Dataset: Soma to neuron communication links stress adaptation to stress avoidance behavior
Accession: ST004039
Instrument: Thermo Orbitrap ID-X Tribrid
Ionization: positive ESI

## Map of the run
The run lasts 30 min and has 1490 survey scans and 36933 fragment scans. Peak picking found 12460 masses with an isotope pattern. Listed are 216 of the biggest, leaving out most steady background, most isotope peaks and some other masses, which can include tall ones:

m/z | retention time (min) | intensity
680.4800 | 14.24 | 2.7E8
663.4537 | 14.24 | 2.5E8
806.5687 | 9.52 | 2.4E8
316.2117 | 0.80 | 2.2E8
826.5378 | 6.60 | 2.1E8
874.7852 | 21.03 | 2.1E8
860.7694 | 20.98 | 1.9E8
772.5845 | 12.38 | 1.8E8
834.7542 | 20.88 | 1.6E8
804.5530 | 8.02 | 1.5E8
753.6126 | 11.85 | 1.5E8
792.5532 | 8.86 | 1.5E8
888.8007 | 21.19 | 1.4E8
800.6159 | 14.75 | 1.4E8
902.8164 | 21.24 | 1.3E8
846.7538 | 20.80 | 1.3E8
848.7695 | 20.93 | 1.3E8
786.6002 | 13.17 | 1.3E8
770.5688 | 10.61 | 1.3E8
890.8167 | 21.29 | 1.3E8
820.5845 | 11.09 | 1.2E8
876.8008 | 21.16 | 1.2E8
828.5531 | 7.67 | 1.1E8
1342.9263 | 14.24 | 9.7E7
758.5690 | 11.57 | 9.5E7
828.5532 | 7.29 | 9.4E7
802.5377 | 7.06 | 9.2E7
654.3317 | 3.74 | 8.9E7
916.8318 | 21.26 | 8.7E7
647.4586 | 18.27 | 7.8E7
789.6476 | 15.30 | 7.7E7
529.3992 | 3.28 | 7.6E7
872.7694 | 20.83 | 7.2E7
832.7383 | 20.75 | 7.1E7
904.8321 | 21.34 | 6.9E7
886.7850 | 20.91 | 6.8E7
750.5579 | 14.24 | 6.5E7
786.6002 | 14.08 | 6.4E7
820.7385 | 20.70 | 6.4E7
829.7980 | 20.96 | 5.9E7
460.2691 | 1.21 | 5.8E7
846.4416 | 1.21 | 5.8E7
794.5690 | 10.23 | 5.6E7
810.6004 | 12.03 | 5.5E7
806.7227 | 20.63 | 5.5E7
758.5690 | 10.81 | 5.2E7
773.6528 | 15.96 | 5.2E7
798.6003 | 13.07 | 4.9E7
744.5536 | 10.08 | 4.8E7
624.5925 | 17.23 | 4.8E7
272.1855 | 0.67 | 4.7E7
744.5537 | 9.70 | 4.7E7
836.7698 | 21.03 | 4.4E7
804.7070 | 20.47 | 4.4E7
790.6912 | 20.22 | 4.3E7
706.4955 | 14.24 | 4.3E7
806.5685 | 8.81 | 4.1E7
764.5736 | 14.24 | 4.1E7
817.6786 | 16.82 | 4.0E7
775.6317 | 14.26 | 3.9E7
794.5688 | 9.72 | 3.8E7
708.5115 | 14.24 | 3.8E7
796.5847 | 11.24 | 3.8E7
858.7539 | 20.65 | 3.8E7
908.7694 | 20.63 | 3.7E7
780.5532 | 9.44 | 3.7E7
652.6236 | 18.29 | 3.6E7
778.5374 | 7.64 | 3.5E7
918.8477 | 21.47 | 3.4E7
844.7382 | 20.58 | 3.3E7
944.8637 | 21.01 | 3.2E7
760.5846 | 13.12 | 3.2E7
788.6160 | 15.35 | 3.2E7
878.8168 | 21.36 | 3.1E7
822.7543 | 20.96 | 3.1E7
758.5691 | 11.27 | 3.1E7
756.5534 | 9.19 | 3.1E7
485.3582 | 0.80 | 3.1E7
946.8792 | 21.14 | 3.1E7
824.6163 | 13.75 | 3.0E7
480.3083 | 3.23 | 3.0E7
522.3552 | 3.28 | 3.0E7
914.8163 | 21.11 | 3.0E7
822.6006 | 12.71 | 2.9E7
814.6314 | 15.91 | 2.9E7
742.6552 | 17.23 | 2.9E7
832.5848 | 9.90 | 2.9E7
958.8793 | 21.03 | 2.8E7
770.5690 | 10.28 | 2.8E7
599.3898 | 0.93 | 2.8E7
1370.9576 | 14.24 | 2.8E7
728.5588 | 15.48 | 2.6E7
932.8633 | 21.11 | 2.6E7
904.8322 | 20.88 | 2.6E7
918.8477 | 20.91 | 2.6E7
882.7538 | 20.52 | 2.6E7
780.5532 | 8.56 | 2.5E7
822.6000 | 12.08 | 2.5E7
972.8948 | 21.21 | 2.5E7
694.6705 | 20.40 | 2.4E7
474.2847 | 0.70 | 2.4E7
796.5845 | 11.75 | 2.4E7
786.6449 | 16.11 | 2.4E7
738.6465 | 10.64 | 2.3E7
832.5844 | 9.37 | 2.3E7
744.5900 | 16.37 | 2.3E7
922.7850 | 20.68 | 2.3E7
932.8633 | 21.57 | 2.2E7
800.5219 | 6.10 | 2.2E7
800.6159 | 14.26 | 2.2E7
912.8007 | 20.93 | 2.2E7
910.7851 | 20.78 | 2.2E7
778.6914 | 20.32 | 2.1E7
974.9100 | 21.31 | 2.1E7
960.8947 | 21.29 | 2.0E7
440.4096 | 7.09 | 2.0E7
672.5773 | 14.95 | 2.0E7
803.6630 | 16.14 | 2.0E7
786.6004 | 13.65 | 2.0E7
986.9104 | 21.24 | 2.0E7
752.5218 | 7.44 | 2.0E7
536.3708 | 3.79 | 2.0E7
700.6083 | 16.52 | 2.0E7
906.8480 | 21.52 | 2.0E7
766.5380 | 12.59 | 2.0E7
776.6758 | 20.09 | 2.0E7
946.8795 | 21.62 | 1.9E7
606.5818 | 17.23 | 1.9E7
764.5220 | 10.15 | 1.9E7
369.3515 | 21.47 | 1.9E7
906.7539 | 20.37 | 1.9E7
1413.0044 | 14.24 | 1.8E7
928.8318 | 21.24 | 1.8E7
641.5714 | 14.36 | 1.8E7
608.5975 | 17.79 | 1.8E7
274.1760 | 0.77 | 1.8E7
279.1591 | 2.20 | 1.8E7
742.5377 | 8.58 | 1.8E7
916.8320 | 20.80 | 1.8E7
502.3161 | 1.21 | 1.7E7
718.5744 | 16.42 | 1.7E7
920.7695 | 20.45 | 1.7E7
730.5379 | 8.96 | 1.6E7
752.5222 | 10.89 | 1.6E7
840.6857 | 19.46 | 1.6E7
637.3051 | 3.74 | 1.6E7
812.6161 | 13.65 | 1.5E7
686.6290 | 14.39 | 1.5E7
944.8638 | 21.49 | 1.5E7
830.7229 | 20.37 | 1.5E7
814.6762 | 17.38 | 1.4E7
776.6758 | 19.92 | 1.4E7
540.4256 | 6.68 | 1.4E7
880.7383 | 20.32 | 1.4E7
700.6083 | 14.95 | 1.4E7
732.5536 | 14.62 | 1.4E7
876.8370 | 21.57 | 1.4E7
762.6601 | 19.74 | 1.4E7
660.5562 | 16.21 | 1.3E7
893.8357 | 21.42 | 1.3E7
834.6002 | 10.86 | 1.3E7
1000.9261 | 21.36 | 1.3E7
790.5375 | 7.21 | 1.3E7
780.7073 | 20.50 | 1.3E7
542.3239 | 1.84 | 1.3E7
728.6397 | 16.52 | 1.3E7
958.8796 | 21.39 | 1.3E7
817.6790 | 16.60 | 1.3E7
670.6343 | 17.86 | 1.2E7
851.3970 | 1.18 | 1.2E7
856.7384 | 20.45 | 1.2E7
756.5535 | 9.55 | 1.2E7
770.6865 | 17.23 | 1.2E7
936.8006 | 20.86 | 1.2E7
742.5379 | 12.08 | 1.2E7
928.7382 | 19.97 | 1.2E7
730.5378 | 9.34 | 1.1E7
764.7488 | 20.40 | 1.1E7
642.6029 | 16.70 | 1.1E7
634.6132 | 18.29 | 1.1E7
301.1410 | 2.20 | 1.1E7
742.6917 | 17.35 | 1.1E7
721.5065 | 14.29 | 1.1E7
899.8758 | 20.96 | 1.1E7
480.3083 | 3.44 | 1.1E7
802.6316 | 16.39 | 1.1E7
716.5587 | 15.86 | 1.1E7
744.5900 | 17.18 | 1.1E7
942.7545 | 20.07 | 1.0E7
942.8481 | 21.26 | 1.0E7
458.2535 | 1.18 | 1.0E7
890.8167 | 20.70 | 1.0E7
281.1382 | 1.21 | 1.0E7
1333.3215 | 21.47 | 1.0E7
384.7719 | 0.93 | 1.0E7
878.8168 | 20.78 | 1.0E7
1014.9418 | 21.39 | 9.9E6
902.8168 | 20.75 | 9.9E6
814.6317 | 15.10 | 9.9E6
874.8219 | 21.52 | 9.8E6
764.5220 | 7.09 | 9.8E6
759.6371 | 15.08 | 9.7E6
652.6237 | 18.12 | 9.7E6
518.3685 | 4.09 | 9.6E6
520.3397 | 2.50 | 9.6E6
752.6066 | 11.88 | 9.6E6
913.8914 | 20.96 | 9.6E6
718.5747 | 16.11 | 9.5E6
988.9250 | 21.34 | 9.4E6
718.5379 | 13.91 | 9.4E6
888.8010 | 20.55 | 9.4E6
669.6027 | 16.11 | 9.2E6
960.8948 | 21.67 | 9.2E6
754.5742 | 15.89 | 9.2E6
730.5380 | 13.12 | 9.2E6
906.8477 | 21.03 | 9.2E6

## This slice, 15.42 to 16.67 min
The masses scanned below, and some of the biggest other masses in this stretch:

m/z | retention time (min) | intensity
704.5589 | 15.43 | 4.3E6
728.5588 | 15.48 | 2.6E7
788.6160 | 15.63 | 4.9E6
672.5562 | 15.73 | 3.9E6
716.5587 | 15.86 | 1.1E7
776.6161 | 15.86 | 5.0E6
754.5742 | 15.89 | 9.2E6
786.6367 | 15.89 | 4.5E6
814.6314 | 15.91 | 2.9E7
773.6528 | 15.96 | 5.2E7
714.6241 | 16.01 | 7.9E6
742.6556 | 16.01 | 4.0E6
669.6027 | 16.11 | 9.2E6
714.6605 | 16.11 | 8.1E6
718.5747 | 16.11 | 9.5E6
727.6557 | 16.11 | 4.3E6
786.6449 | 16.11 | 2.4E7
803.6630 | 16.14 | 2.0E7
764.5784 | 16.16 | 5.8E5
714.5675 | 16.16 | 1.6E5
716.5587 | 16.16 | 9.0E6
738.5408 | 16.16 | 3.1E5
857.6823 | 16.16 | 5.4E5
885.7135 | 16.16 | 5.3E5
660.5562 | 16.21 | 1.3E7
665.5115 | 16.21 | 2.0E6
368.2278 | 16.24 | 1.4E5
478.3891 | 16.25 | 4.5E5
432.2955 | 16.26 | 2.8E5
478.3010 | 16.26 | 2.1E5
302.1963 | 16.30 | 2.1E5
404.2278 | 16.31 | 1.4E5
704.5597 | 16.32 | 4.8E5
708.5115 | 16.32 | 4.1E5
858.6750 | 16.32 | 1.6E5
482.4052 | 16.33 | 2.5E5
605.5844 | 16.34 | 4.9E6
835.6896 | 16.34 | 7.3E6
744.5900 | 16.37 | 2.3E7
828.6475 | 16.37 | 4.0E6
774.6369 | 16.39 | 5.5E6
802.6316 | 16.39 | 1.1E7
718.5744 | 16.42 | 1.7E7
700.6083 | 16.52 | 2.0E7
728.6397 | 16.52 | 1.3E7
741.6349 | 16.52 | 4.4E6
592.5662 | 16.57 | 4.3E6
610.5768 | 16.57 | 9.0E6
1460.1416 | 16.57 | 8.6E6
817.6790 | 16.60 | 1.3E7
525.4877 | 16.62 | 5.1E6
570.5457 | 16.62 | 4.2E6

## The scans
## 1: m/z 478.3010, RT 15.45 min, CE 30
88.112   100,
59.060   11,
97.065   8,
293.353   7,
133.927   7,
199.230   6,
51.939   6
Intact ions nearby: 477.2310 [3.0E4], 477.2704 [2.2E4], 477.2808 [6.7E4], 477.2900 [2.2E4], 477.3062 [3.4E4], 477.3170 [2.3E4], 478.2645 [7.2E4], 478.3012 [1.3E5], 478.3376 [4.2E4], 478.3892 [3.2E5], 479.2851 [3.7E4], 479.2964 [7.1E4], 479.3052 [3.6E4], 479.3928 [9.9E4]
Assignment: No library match. No confident formula. By mass alone: 97.065 C6H9O+, 88.112 C5H14N+, 59.060 C2H7N2+. The spectrum may be mixed.

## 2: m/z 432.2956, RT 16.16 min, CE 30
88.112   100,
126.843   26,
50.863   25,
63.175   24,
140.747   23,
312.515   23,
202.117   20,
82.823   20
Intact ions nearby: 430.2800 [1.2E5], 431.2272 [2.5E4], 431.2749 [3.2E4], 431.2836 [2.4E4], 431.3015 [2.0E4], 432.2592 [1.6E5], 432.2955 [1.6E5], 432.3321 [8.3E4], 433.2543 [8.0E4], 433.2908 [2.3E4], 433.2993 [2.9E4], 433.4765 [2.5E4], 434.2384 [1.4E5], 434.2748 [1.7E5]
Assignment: Tentative composition C22H42NO7+. This scan alone may not settle the call. Much of the strong signal is not assigned to this ion. The spectrum may be mixed.

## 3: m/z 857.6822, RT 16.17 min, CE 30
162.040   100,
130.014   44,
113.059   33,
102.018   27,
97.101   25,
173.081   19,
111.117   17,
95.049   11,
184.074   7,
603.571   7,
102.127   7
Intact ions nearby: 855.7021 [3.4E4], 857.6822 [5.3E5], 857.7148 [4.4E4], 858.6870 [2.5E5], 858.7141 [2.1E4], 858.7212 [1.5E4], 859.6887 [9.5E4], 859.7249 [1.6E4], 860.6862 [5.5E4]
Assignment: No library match. No confident formula. By mass alone: 173.081 C8H13O4+, 113.059 C6H9O2+, 111.117 C8H15+, 102.127 C6H16N+, 102.018 C3H4NO3+, 97.101 C7H13+, 95.049 C6H7O+.

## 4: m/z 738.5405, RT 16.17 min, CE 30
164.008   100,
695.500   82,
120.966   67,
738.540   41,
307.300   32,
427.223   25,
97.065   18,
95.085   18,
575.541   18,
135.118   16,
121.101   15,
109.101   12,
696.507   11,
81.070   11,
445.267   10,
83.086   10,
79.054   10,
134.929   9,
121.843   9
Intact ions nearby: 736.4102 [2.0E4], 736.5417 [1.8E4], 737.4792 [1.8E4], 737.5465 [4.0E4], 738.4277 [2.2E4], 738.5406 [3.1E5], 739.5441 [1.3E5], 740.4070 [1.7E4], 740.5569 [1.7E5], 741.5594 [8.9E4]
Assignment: Ion C40H78NNaO7P+, likely [M+Na]+ of C40H78NO7P; structure open. Class: Glycerophospholipids.
Peak assignments: m/z 79.054 C6H7+; m/z 81.070 C6H9+; m/z 83.086 C6H11+; m/z 95.085 C7H11+; m/z 97.065 C6H9O+; m/z 109.101 C8H13+; m/z 121.101 C9H13+; m/z 164.008 C2H8NNaO4P+; m/z 307.300 C21H39O+; m/z 738.540 C40H78NNaO7P+ (precursor)

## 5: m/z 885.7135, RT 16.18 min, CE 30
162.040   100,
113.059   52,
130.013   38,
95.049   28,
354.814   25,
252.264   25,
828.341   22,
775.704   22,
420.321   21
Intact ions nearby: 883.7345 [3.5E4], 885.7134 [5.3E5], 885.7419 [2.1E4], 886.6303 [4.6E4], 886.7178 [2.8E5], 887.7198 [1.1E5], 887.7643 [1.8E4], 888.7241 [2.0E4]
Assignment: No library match. No confident formula. By mass alone: 113.059 C6H9O2+, 95.049 C6H7O+.

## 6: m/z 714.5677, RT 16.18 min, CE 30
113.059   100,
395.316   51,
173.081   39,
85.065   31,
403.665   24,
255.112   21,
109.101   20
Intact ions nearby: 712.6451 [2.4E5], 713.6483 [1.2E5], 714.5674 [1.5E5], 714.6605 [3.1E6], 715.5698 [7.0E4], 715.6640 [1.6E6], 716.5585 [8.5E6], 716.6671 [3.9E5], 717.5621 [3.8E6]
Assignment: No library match. No confident formula. By mass alone: 113.059 C6H9O2+, 109.101 C8H13+. The spectrum may be mixed.

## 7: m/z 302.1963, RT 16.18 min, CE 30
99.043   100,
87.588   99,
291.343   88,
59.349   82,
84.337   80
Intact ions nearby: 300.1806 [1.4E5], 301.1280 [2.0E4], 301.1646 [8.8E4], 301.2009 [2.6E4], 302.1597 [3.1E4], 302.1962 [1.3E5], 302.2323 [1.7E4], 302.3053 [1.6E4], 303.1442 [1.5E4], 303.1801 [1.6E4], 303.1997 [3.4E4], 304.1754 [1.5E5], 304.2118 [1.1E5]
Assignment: Tentative composition C15H28NO5+. This scan alone may not settle the call. Much of the strong signal is not assigned to this ion.

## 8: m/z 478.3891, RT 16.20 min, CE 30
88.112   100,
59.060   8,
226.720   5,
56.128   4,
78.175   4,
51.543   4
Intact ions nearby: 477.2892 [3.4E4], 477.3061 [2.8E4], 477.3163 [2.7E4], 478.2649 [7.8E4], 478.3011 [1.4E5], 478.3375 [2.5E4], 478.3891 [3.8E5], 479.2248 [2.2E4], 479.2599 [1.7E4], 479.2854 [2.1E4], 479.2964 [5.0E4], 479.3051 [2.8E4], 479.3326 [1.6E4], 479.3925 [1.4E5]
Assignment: Tentative composition C29H52NO4+.
Peak assignments: m/z 88.112 C5H14N+

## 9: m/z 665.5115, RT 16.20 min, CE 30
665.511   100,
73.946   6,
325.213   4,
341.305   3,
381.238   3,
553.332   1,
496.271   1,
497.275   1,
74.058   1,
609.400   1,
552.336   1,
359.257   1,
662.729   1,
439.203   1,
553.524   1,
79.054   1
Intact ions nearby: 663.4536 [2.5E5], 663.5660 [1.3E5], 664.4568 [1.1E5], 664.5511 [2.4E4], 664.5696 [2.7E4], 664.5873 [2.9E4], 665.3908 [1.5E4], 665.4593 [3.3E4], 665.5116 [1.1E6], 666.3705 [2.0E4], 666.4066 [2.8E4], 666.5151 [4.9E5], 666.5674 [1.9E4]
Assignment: The ion is C41H70NaO5+.

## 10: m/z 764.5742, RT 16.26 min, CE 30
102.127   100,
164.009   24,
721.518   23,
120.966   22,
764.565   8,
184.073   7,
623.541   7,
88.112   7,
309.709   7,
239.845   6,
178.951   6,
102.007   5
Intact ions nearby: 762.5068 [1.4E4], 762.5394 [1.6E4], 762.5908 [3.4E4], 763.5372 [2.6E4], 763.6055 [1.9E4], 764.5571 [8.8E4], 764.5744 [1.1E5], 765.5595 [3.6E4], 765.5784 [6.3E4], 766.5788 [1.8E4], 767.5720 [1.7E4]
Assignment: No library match. No confident formula. By mass alone: 102.127 C6H16N+, 88.112 C5H14N+.

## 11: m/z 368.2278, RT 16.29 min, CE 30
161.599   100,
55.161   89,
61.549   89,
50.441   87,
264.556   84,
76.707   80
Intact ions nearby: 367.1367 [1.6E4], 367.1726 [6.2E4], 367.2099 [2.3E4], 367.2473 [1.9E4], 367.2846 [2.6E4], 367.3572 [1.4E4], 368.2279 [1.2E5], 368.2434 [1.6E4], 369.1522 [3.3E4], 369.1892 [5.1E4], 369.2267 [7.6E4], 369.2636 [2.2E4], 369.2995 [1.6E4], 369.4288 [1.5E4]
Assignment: Tentative composition C16H34NO8+. Another ion of the same compound would help confirm this. Much of the strong signal is not assigned to this ion.

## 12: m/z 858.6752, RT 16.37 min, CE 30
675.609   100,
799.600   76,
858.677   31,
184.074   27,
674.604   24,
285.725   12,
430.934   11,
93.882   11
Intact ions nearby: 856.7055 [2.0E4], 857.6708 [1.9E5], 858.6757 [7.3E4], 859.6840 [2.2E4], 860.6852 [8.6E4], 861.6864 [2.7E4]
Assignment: The ion is C46H95N2NaO8P+. The selected precursor is its M+1 isotope peak.

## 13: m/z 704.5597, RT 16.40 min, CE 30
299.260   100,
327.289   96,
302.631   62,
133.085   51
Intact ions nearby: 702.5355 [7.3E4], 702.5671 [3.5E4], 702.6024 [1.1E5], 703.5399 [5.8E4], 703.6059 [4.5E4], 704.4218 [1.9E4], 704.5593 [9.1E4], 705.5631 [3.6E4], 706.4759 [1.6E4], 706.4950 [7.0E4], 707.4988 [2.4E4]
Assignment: Tentative composition C39H79NO7P+. This scan alone may not settle the call.
Peak assignments: m/z 299.260 C21H33N+•; m/z 327.289 C20H39O3+

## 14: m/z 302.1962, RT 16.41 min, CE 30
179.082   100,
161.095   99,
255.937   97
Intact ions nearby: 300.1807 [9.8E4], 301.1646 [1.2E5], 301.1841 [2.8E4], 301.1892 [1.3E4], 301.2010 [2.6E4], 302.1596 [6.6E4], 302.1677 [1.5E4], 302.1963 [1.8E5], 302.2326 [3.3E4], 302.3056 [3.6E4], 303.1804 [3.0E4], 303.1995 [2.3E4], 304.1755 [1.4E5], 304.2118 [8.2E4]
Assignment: The ion is C15H28NO5+. This scan alone may not settle the call.

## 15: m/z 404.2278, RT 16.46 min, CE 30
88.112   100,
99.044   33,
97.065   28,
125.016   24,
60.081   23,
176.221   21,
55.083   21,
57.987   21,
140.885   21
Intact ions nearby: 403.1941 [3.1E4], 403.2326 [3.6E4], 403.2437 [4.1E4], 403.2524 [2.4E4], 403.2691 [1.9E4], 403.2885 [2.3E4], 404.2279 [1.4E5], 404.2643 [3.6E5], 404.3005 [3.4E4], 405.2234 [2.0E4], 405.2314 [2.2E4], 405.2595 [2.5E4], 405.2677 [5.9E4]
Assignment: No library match. No confident formula. By mass alone: 99.044 C5H7O2+, 88.112 C5H14N+, 60.081 C3H10N+. The spectrum may be mixed.

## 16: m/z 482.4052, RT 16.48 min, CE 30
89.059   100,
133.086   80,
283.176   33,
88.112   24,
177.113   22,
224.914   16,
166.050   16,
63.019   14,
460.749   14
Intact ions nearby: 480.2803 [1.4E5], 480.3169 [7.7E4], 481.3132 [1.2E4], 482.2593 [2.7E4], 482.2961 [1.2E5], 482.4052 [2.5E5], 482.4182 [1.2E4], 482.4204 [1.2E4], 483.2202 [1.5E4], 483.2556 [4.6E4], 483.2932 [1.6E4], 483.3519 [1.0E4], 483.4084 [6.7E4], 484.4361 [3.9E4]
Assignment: The ion is C25H56NO7+. Class: Organooxygen compounds.
Peak assignments: m/z 283.176 C12H27O7+

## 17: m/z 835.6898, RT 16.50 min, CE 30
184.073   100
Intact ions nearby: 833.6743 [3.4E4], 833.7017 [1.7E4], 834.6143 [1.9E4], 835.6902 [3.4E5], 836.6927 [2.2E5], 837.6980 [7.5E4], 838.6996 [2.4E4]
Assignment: The ion is C46H96N2O8P+.
Peak assignments: m/z 184.073 C5H15NO4P+

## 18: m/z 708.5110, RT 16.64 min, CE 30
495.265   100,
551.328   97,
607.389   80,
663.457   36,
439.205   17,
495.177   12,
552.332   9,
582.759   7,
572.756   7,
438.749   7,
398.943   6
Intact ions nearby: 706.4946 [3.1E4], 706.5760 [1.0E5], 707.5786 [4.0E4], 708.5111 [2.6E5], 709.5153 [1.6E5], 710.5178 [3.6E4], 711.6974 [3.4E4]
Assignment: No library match. Candidate ion formulas, none certain: C44H71NO4P+, score 0.26.

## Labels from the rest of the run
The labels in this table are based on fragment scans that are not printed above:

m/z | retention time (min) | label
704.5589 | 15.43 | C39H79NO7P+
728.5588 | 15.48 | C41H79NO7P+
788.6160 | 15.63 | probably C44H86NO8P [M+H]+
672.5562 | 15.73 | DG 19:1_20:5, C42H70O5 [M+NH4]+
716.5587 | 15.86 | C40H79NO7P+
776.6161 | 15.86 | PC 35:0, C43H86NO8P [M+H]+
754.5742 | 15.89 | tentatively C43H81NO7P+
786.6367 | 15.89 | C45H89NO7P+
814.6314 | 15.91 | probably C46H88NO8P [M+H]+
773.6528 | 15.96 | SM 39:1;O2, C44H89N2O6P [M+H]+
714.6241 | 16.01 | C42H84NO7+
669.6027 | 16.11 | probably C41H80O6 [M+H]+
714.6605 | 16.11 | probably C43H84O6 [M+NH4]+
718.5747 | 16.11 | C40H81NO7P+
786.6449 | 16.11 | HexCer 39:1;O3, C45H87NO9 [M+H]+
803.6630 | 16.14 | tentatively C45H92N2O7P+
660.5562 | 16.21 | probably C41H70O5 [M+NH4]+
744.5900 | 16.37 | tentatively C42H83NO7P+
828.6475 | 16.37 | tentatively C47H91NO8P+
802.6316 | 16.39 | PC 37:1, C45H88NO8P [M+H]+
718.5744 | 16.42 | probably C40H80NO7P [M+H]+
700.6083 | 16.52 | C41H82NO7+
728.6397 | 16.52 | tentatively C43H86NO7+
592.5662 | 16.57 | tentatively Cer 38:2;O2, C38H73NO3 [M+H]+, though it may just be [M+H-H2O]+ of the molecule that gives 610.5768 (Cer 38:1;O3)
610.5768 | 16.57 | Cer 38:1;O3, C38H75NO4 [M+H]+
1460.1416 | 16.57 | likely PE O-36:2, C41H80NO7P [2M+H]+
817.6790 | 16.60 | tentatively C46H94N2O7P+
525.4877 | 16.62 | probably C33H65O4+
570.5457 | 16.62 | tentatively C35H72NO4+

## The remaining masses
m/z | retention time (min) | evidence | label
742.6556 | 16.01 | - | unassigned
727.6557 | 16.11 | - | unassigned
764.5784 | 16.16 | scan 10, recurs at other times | unassigned (perhaps background, or a peak's tail)
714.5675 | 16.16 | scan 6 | unassigned
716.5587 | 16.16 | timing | probably [M+H]+ of the molecule that gives 738.5408 (C40H78NO7P)
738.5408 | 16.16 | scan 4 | probably C40H78NO7P [M+Na]+
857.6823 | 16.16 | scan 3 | unassigned
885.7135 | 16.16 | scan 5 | unassigned
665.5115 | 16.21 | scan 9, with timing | probably [M+Na]+ of the molecule that gives 660.5562 (C41H70O5)
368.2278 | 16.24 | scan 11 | tentatively C16H34NO8+ (the spectrum may be mixed)
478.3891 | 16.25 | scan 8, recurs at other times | tentatively C29H52NO4+ (perhaps background, or a peak's tail)
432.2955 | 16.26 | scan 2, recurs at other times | tentatively C22H42NO7+ (the spectrum may be mixed) (perhaps background, or a peak's tail)
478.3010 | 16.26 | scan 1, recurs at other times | unassigned (perhaps background, or a peak's tail)
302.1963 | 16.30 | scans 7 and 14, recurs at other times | tentatively C15H28NO5+ (the spectrum may be mixed) (perhaps background, or a peak's tail)
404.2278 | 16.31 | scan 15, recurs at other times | unassigned (perhaps background, or a peak's tail)
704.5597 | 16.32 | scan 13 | tentatively C39H79NO7P+
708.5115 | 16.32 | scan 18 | unassigned
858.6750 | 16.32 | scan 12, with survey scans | probably an isotope peak of 857.6711
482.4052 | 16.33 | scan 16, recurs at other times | C25H56NO7+ (perhaps background, or a peak's tail)
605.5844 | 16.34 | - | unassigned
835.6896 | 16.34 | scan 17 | C46H96N2O8P+
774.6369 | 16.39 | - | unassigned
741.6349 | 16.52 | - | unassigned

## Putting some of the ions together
- At 16.16 min, 2 masses probably come from one molecule, C40H78NO7P: 738.5408 [M+Na]+ and 716.5587 [M+H]+.
- At 16.21 min, 2 masses probably come from one molecule, C41H70O5: 660.5562 [M+NH4]+ and 665.5115 [M+Na]+.